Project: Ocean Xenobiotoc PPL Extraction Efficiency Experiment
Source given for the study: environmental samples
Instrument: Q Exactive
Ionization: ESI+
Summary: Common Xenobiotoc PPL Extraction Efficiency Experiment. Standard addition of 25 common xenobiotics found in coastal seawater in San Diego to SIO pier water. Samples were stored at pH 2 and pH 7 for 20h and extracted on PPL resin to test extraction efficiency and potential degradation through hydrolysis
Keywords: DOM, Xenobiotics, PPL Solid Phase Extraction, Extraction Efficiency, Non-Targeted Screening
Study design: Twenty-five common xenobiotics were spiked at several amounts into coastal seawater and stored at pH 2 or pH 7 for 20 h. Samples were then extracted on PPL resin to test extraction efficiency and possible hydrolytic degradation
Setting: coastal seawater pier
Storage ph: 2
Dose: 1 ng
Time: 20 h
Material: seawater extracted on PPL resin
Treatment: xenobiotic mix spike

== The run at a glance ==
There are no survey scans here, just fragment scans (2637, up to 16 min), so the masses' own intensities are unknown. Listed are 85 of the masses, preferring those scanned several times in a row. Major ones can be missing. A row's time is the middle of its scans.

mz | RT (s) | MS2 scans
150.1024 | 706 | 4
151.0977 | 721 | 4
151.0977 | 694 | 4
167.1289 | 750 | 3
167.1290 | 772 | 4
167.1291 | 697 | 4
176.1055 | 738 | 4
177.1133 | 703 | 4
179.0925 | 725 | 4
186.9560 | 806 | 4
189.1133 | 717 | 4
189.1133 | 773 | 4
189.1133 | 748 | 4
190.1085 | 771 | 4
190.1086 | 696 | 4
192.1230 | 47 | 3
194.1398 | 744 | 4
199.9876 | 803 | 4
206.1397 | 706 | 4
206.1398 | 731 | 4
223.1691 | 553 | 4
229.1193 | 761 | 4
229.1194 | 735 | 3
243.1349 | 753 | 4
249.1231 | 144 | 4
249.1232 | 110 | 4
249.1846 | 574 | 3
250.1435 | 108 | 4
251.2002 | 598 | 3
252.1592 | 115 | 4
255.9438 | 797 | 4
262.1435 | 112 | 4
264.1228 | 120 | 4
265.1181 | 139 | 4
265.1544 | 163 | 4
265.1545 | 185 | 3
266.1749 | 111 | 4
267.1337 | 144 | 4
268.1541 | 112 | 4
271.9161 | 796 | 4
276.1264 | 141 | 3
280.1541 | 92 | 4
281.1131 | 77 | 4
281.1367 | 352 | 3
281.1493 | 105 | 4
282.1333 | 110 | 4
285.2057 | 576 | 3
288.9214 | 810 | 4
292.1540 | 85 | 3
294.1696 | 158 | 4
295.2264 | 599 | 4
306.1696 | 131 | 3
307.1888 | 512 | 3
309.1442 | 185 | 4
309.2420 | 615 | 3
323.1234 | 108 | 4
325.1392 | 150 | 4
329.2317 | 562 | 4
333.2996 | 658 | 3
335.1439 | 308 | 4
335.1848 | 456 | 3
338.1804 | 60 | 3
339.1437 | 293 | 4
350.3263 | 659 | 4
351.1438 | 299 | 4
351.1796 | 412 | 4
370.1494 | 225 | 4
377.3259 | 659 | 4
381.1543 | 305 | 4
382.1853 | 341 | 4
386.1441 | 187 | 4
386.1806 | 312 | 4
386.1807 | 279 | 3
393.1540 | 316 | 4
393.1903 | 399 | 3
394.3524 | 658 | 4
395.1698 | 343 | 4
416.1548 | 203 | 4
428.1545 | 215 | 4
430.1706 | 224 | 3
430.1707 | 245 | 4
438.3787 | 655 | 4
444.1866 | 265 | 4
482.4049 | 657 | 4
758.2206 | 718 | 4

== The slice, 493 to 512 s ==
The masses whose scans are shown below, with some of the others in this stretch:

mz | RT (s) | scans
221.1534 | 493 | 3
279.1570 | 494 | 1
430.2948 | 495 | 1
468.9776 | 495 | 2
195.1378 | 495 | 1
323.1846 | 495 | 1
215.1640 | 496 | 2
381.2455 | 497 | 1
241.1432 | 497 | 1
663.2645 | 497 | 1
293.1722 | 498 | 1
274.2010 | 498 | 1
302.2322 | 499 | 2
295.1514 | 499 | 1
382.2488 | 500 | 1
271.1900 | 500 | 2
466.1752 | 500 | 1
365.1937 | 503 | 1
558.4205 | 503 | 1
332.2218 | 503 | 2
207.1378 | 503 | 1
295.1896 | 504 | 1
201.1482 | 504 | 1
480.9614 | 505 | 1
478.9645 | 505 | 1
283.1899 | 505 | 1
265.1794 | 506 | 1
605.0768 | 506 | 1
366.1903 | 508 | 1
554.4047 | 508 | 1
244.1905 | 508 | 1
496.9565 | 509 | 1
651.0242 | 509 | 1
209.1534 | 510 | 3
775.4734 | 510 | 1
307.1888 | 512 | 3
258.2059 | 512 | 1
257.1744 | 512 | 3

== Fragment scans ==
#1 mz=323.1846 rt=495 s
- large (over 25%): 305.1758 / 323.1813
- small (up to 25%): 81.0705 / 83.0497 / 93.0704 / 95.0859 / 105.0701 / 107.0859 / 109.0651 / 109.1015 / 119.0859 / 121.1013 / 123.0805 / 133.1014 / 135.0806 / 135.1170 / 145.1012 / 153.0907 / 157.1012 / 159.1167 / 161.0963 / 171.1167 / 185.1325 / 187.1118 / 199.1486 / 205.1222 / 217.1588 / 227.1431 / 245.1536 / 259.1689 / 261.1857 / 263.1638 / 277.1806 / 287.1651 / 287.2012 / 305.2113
Precursor loses H2O to 305.1758, 2 H2O to 287.1651, C2H4O2 to 263.1638, CH2O2 + H2O to 259.1689. By mass alone: 157.1012 C12H13+, 145.1012 C11H13+, 135.1170 C10H15+, 135.0806 C9H11O+, 123.0805 C8H11O+, 119.0859 C9H11+, 109.1015 C8H13+, 109.0651 C7H9O+, 107.0859 C8H11+, 105.0701 C8H9+, 95.0859 C7H11+, 93.0704 C7H9+, 83.0497 C5H7O+, 81.0705 C6H9+.

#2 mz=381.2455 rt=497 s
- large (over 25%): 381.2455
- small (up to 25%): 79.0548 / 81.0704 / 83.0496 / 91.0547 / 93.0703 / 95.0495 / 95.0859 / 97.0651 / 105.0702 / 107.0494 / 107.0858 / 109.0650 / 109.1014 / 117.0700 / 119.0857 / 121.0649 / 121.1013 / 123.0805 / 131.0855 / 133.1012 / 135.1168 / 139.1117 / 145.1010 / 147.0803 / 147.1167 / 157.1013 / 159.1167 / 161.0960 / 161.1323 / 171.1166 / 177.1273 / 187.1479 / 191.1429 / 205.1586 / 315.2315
By mass alone: 161.0960 C11H13O+, 157.1013 C12H13+, 147.0803 C10H11O+, 145.1010 C11H13+, 139.1117 C9H15O+, 135.1168 C10H15+, 131.0855 C10H11+, 123.0805 C8H11O+, 121.0649 C8H9O+, 119.0857 C9H11+, 117.0700 C9H9+, 109.1014 C8H13+, 109.0650 C7H9O+, 107.0858 C8H11+, 107.0494 C7H7O+, 105.0702 C8H9+, 97.0651 C6H9O+, 95.0859 C7H11+, 95.0495 C6H7O+, 93.0703 C7H9+, 91.0547 C7H7+, 83.0496 C5H7O+, 81.0704 C6H9+, 79.0548 C6H7+. Possible markers: 91.0547 (benzyl or tropylium).

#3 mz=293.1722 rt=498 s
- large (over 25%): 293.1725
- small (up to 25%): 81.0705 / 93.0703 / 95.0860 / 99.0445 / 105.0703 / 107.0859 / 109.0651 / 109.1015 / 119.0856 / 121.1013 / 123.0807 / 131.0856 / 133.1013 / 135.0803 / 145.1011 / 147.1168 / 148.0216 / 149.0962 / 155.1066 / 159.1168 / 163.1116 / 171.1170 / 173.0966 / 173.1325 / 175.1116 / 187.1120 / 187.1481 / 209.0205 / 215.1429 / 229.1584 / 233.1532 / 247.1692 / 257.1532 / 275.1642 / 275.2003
Ion formula probably C15H26NaO4+. This spectrum alone may not be enough to confirm it.
Peak formulas, by exact mass:
- 293.1725 precursor
- 233.1532 C15H21O2+
- 215.1429 C15H19O+
- 187.1481 C14H19+
- 187.1120 C13H15O+
- 175.1116 C12H15O+
- 173.1325 C13H17+
- 173.0966 C12H13O+
- 171.1170 C13H15+
- 163.1116 C11H15O+
- 159.1168 C12H15+
- 155.1066 C9H15O2+ (C6H11NaO2 lost)
- 149.0962 C10H13O+
- 147.1168 C11H15+
- 145.1011 C11H13+
- 135.0803 C9H11O+
- 131.0856 C10H11+
- 123.0807 C8H11O+ (C7H15NaO3 lost)
- 119.0856 C9H11+
- 109.1015 C8H13+ (C7H13NaO4 lost)
- 109.0651 C7H9O+ (C8H17NaO3 lost)
- 107.0859 C8H11+ (C7H15NaO4 lost)
- 105.0703 C8H9+
- 99.0445 C5H7O2+ (C10H19NaO2 lost)
- 95.0860 C7H11+ (C8H15NaO4 lost)
- 93.0703 C7H9+
- 81.0705 C6H9+

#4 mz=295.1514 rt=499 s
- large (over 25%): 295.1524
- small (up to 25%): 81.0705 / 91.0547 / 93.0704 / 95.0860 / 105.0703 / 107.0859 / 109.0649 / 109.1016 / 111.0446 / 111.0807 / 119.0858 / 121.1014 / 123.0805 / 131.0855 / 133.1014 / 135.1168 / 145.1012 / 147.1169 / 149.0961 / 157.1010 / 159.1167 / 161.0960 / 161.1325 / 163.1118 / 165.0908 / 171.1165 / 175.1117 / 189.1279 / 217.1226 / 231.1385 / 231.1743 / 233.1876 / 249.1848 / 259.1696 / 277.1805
Ion formula C14H24NaO5+; adduct and structure open. Another ion of the same compound would help confirm this.
Peak formulas, by exact mass:
- 295.1524 precursor
- 217.1226 C14H17O2+
- 189.1279 C13H17O+
- 175.1117 C12H15O+
- 171.1165 C13H15+
- 165.0908 C10H13O2+
- 163.1118 C11H15O+
- 161.1325 C12H17+
- 161.0960 C11H13O+
- 159.1167 C12H15+
- 157.1010 C12H13+
- 149.0961 C10H13O+
- 147.1169 C11H15+
- 145.1012 C11H13+
- 135.1168 C10H15+ (C4H9NaO5 lost)
- 131.0855 C10H11+
- 123.0805 C8H11O+ (C6H13NaO4 lost)
- 119.0858 C9H11+
- 111.0807 C7H11O+ (C7H13NaO4 lost)
- 111.0446 C6H7O2+ (C8H17NaO3 lost)
- 109.1016 C8H13+ (C6H11NaO5 lost)
- 109.0649 C7H9O+ (C7H15NaO4 lost)
- 107.0859 C8H11+ (C6H13NaO5 lost)
- 105.0703 C8H9+
- 95.0860 C7H11+
- 93.0704 C7H9+
- 91.0547 C7H7+
- 81.0705 C6H9+

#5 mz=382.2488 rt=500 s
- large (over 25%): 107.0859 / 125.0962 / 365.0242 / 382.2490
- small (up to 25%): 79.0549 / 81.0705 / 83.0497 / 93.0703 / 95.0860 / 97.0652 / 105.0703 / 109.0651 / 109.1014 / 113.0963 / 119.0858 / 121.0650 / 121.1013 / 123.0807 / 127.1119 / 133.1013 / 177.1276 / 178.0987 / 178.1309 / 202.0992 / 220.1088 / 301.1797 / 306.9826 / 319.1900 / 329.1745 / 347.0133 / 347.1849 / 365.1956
By mass alone: 127.1119 C8H15O+, 125.0962 C8H13O+, 123.0807 C8H11O+, 113.0963 C7H13O+, 109.1014 C8H13+, 109.0651 C7H9O+, 107.0859 C8H11+, 105.0703 C8H9+, 95.0860 C7H11+, 93.0703 C7H9+, 83.0497 C5H7O+, 81.0705 C6H9+, 79.0549 C6H7+.

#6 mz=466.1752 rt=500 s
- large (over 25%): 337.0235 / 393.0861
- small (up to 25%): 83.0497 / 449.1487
Ion formula probably C19H34NO8P2+. Another ion of the same compound would help confirm this.
Peak formulas, by exact mass:
- 449.1487 C19H31O8P2+ (NH3 lost)
- 393.0861 C15H23O8P2+ (C4H11N lost)
- 337.0235 C11H15O8P2+ (C8H19N lost)
- 83.0497 C5H7O+

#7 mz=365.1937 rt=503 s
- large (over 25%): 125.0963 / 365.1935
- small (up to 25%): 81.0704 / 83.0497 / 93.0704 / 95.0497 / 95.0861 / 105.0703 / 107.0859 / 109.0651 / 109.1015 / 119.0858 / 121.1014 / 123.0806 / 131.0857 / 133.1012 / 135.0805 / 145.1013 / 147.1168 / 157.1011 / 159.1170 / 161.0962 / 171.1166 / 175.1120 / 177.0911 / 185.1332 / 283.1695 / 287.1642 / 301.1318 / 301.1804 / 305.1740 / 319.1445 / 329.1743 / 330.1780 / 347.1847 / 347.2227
C18H30NaO6+; most likely C18H30O6 as [M+Na]+. No structure assigned. Another ion of the same compound would help confirm this.
Peak formulas, by exact mass:
- 365.1935 precursor
- 347.1847 C18H28NaO5+ (H2O lost)
- 305.1740 C16H26NaO4+ (C2H4O2 lost)
- 287.1642 C18H23O3+
- 185.1332 C14H17+
- 177.0911 C11H13O2+
- 175.1120 C12H15O+
- 171.1166 C13H15+
- 161.0962 C11H13O+
- 159.1170 C12H15+
- 157.1011 C12H13+
- 147.1168 C11H15+
- 145.1013 C11H13+
- 135.0805 C9H11O+
- 131.0857 C10H11+
- 125.0963 C8H13O+
- 123.0806 C8H11O+
- 119.0858 C9H11+
- 109.1015 C8H13+
- 109.0651 C7H9O+
- 107.0859 C8H11+
- 105.0703 C8H9+
- 95.0861 C7H11+
- 95.0497 C6H7O+
- 93.0704 C7H9+
- 83.0497 C5H7O+
- 81.0704 C6H9+

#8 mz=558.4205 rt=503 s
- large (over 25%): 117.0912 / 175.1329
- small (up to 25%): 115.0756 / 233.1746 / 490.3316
Tentatively PPG (9), CC(O)COC(C)COC(C)COC(C)COC(C)COC(C)COC(C)COC(C)COC(C)CO (C27H56O10, [M+NH4]+). Likely class: Organooxygen compounds.
Peak formulas, by exact mass:
- 233.1746 C12H25O4+
- 175.1329 C9H19O3+
- 117.0912 C6H13O2+
- 115.0756 C6H11O2+
Possible structures for C27H56O10 [M+NH4]+ (probability):
- PPG (9), CC(O)COC(C)COC(C)COC(C)COC(C)COC(C)COC(C)COC(C)COC(C)CO 0.65
- other 0.35

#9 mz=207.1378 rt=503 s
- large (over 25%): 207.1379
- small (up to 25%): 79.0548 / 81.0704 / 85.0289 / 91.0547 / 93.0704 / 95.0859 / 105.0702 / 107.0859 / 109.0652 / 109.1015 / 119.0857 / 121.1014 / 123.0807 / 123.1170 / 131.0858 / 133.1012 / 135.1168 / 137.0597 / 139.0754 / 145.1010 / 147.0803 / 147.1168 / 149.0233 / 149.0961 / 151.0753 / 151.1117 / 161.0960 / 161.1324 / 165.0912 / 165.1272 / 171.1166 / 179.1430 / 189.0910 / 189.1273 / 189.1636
Ion formula C13H19O2+; adduct and structure open.
Peak formulas, by exact mass:
- 207.1379 precursor
- 189.1273 C13H17O+ (H2O lost)
- 179.1430 C12H19O+ (CO lost)
- 171.1166 C13H15+ (2 H2O lost)
- 165.1272 C11H17O+ (C2H2O lost)
- 165.0912 C10H13O2+ (C3H6 lost)
- 161.1324 C12H17+ (CH2O2 lost)
- 161.0960 C11H13O+ (C2H6O lost)
- 151.1117 C10H15O+ (C3H4O lost)
- 151.0753 C9H11O2+ (C4H8 lost)
- 149.0961 C10H13O+ (C3H6O lost)
- 147.1168 C11H15+ (C2H4O2 lost)
- 147.0803 C10H11O+ (C3H8O lost)
- 145.1010 C11H13+ (C2H6O2 lost)
- 139.0754 C8H11O2+ (C5H8 lost)
- 137.0597 C8H9O2+ (C5H10 lost)
- 135.1168 C10H15+ (C3H4O2 lost)
- 131.0858 C10H11+ (C3H8O2 lost)
- 123.1170 C9H15+ (C4H4O2 lost)
- 123.0807 C8H11O+ (C5H8O lost)
- 119.0857 C9H11+ (C4H8O2 lost)
- 109.1015 C8H13+ (C5H6O2 lost)
- 109.0652 C7H9O+ (C6H10O lost)
- 107.0859 C8H11+ (C5H8O2 lost)
- 105.0702 C8H9+ (C5H10O2 lost)
- 95.0859 C7H11+ (C6H8O2 lost)
- 93.0704 C7H9+ (C6H10O2 lost)
- 91.0547 C7H7+ (C6H12O2 lost)
- 85.0289 C4H5O2+ (C9H14 lost)
- 81.0704 C6H9+ (C7H10O2 lost)
- 79.0548 C6H7+ (C7H12O2 lost)

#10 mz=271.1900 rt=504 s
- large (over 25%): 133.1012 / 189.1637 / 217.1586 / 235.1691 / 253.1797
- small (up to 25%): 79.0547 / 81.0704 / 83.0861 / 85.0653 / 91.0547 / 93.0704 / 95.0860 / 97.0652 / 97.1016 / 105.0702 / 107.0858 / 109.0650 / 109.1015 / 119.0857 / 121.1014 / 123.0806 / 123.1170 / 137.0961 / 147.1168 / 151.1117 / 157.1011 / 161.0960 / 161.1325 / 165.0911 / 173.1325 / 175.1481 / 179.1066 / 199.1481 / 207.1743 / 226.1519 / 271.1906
Tentatively the lipid FA 15:2;O2 (C15H26O4, [M+H]+).
Peak formulas, by exact mass:
- 271.1906 precursor
- 253.1797 C15H25O3+ (H2O lost)
- 235.1691 C15H23O2+ (2 H2O lost)
- 217.1586 C15H21O+ (3 H2O lost)
- 207.1743 C14H23O+ (CH2O2 + H2O lost)
- 199.1481 C15H19+
- 189.1637 C14H21+
- 175.1481 C13H19+
- 173.1325 C13H17+
- 161.1325 C12H17+
- 157.1011 C12H13+
- 151.1117 C10H15O+ (C5H12O3 lost)
- 147.1168 C11H15+
- 137.0961 C9H13O+ (C6H14O3 lost)
- 123.1170 C9H15+ (C6H12O4 lost)
- 123.0806 C8H11O+ (C7H16O3 lost)
- 119.0857 C9H11+
- 109.1015 C8H13+ (C7H14O4 lost)
- 109.0650 C7H9O+ (C8H18O3 lost)
- 107.0858 C8H11+ (C7H16O4 lost)
- 105.0702 C8H9+
- 97.1016 C7H13+ (C8H14O4 lost)
- 97.0652 C6H9O+ (C9H18O3 lost)
- 95.0860 C7H11+ (C8H16O4 lost)
- 93.0704 C7H9+ (C8H18O4 lost)
- 91.0547 C7H7+
- 85.0653 C5H9O+ (C10H18O3 lost)
- 83.0861 C6H11+ (C9H16O4 lost)
- 81.0704 C6H9+ (C9H18O4 lost)
- 79.0547 C6H7+ (C9H20O4 lost)

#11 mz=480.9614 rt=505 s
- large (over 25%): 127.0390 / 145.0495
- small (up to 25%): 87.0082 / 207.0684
By mass alone: 127.0390 C6H7O3+, 87.0082 C3H3O3+.

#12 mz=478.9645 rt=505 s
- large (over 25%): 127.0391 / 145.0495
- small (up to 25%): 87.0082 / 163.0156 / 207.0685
By mass alone: 127.0391 C6H7O3+, 87.0082 C3H3O3+.

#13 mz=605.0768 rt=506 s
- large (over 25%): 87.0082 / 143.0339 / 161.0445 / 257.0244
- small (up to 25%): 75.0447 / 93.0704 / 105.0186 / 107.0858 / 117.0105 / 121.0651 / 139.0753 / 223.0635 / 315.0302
Ranked ion formulas (unconfirmed): C18H27N2O17P2+ 0.23. By mass alone: 143.0339 C6H7O4+, 107.0858 C8H11+, 105.0186 C3H5O4+, 87.0082 C3H3O3+.

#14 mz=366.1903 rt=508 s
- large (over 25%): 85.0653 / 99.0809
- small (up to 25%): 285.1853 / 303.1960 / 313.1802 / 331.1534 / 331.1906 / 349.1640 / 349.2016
C19H28NO6+; most likely C19H24O6 as [M+NH4]+. No structure assigned.
Peak formulas, by exact mass:
- 99.0809 C6H11O+
- 85.0653 C5H9O+

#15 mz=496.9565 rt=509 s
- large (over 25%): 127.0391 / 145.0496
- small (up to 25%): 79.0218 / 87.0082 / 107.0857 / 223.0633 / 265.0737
By mass alone: 145.0496 C6H9O4+, 127.0391 C6H7O3+, 87.0082 C3H3O3+.

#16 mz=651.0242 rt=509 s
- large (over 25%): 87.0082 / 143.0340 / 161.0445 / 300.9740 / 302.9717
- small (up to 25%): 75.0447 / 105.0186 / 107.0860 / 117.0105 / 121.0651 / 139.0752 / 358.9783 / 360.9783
By mass alone: 161.0445 C6H9O5+, 143.0340 C6H7O4+, 107.0860 C8H11+, 105.0186 C3H5O4+, 87.0082 C3H3O3+.

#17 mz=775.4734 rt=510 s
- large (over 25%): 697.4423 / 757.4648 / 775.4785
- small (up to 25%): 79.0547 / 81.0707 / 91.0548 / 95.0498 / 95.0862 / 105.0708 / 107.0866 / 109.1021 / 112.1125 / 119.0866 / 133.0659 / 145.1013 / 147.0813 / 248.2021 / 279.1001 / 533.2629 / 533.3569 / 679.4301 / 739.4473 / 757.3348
Precursor loses H2O to 757.4648. By mass alone: 145.1013 C11H13+, 112.1125 C7H14N+, 95.0862 C7H11+, 95.0498 C6H7O+, 79.0547 C6H7+.

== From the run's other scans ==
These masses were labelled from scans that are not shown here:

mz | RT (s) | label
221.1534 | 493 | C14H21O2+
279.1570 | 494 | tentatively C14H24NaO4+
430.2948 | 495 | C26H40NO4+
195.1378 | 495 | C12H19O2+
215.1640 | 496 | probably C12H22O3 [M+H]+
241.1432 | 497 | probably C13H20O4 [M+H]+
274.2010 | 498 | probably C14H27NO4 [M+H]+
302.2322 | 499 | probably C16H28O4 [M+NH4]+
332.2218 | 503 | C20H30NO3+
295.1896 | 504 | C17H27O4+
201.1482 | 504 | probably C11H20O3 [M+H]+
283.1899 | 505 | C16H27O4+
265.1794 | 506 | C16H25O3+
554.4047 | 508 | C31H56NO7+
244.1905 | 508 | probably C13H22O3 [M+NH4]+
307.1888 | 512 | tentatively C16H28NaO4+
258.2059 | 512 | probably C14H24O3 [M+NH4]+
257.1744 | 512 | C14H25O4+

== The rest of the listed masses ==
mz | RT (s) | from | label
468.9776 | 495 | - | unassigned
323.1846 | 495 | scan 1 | unassigned
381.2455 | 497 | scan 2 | unassigned
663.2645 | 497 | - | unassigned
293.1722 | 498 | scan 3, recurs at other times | tentatively C15H26NaO4+ (perhaps background, or a peak's tail)
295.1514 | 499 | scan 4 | probably C14H24NaO5+
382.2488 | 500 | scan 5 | unassigned
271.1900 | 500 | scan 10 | tentatively FA 15:2;O2, C15H26O4 [M+H]+
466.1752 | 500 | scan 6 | tentatively C19H34NO8P2+
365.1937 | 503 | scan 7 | probably C18H30O6 [M+Na]+
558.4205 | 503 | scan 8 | tentatively PPG (9), C27H56O10 [M+NH4]+, usually a lab contaminant
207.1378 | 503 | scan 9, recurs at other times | C13H19O2+ (perhaps background, or a peak's tail)
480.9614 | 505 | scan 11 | unassigned
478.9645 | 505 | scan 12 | unassigned
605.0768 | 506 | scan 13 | unassigned
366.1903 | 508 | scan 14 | probably C19H24O6 [M+NH4]+
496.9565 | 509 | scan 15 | unassigned
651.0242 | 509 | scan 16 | unassigned
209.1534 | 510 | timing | probably [M+H-H2O]+ of the molecule that gives 244.1905 (C13H22O3)
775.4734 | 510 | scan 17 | unassigned

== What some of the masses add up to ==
- At 508 s, 2 masses probably come from one molecule, C13H22O3: 244.1905 [M+NH4]+ and 209.1534 [M+H-H2O]+.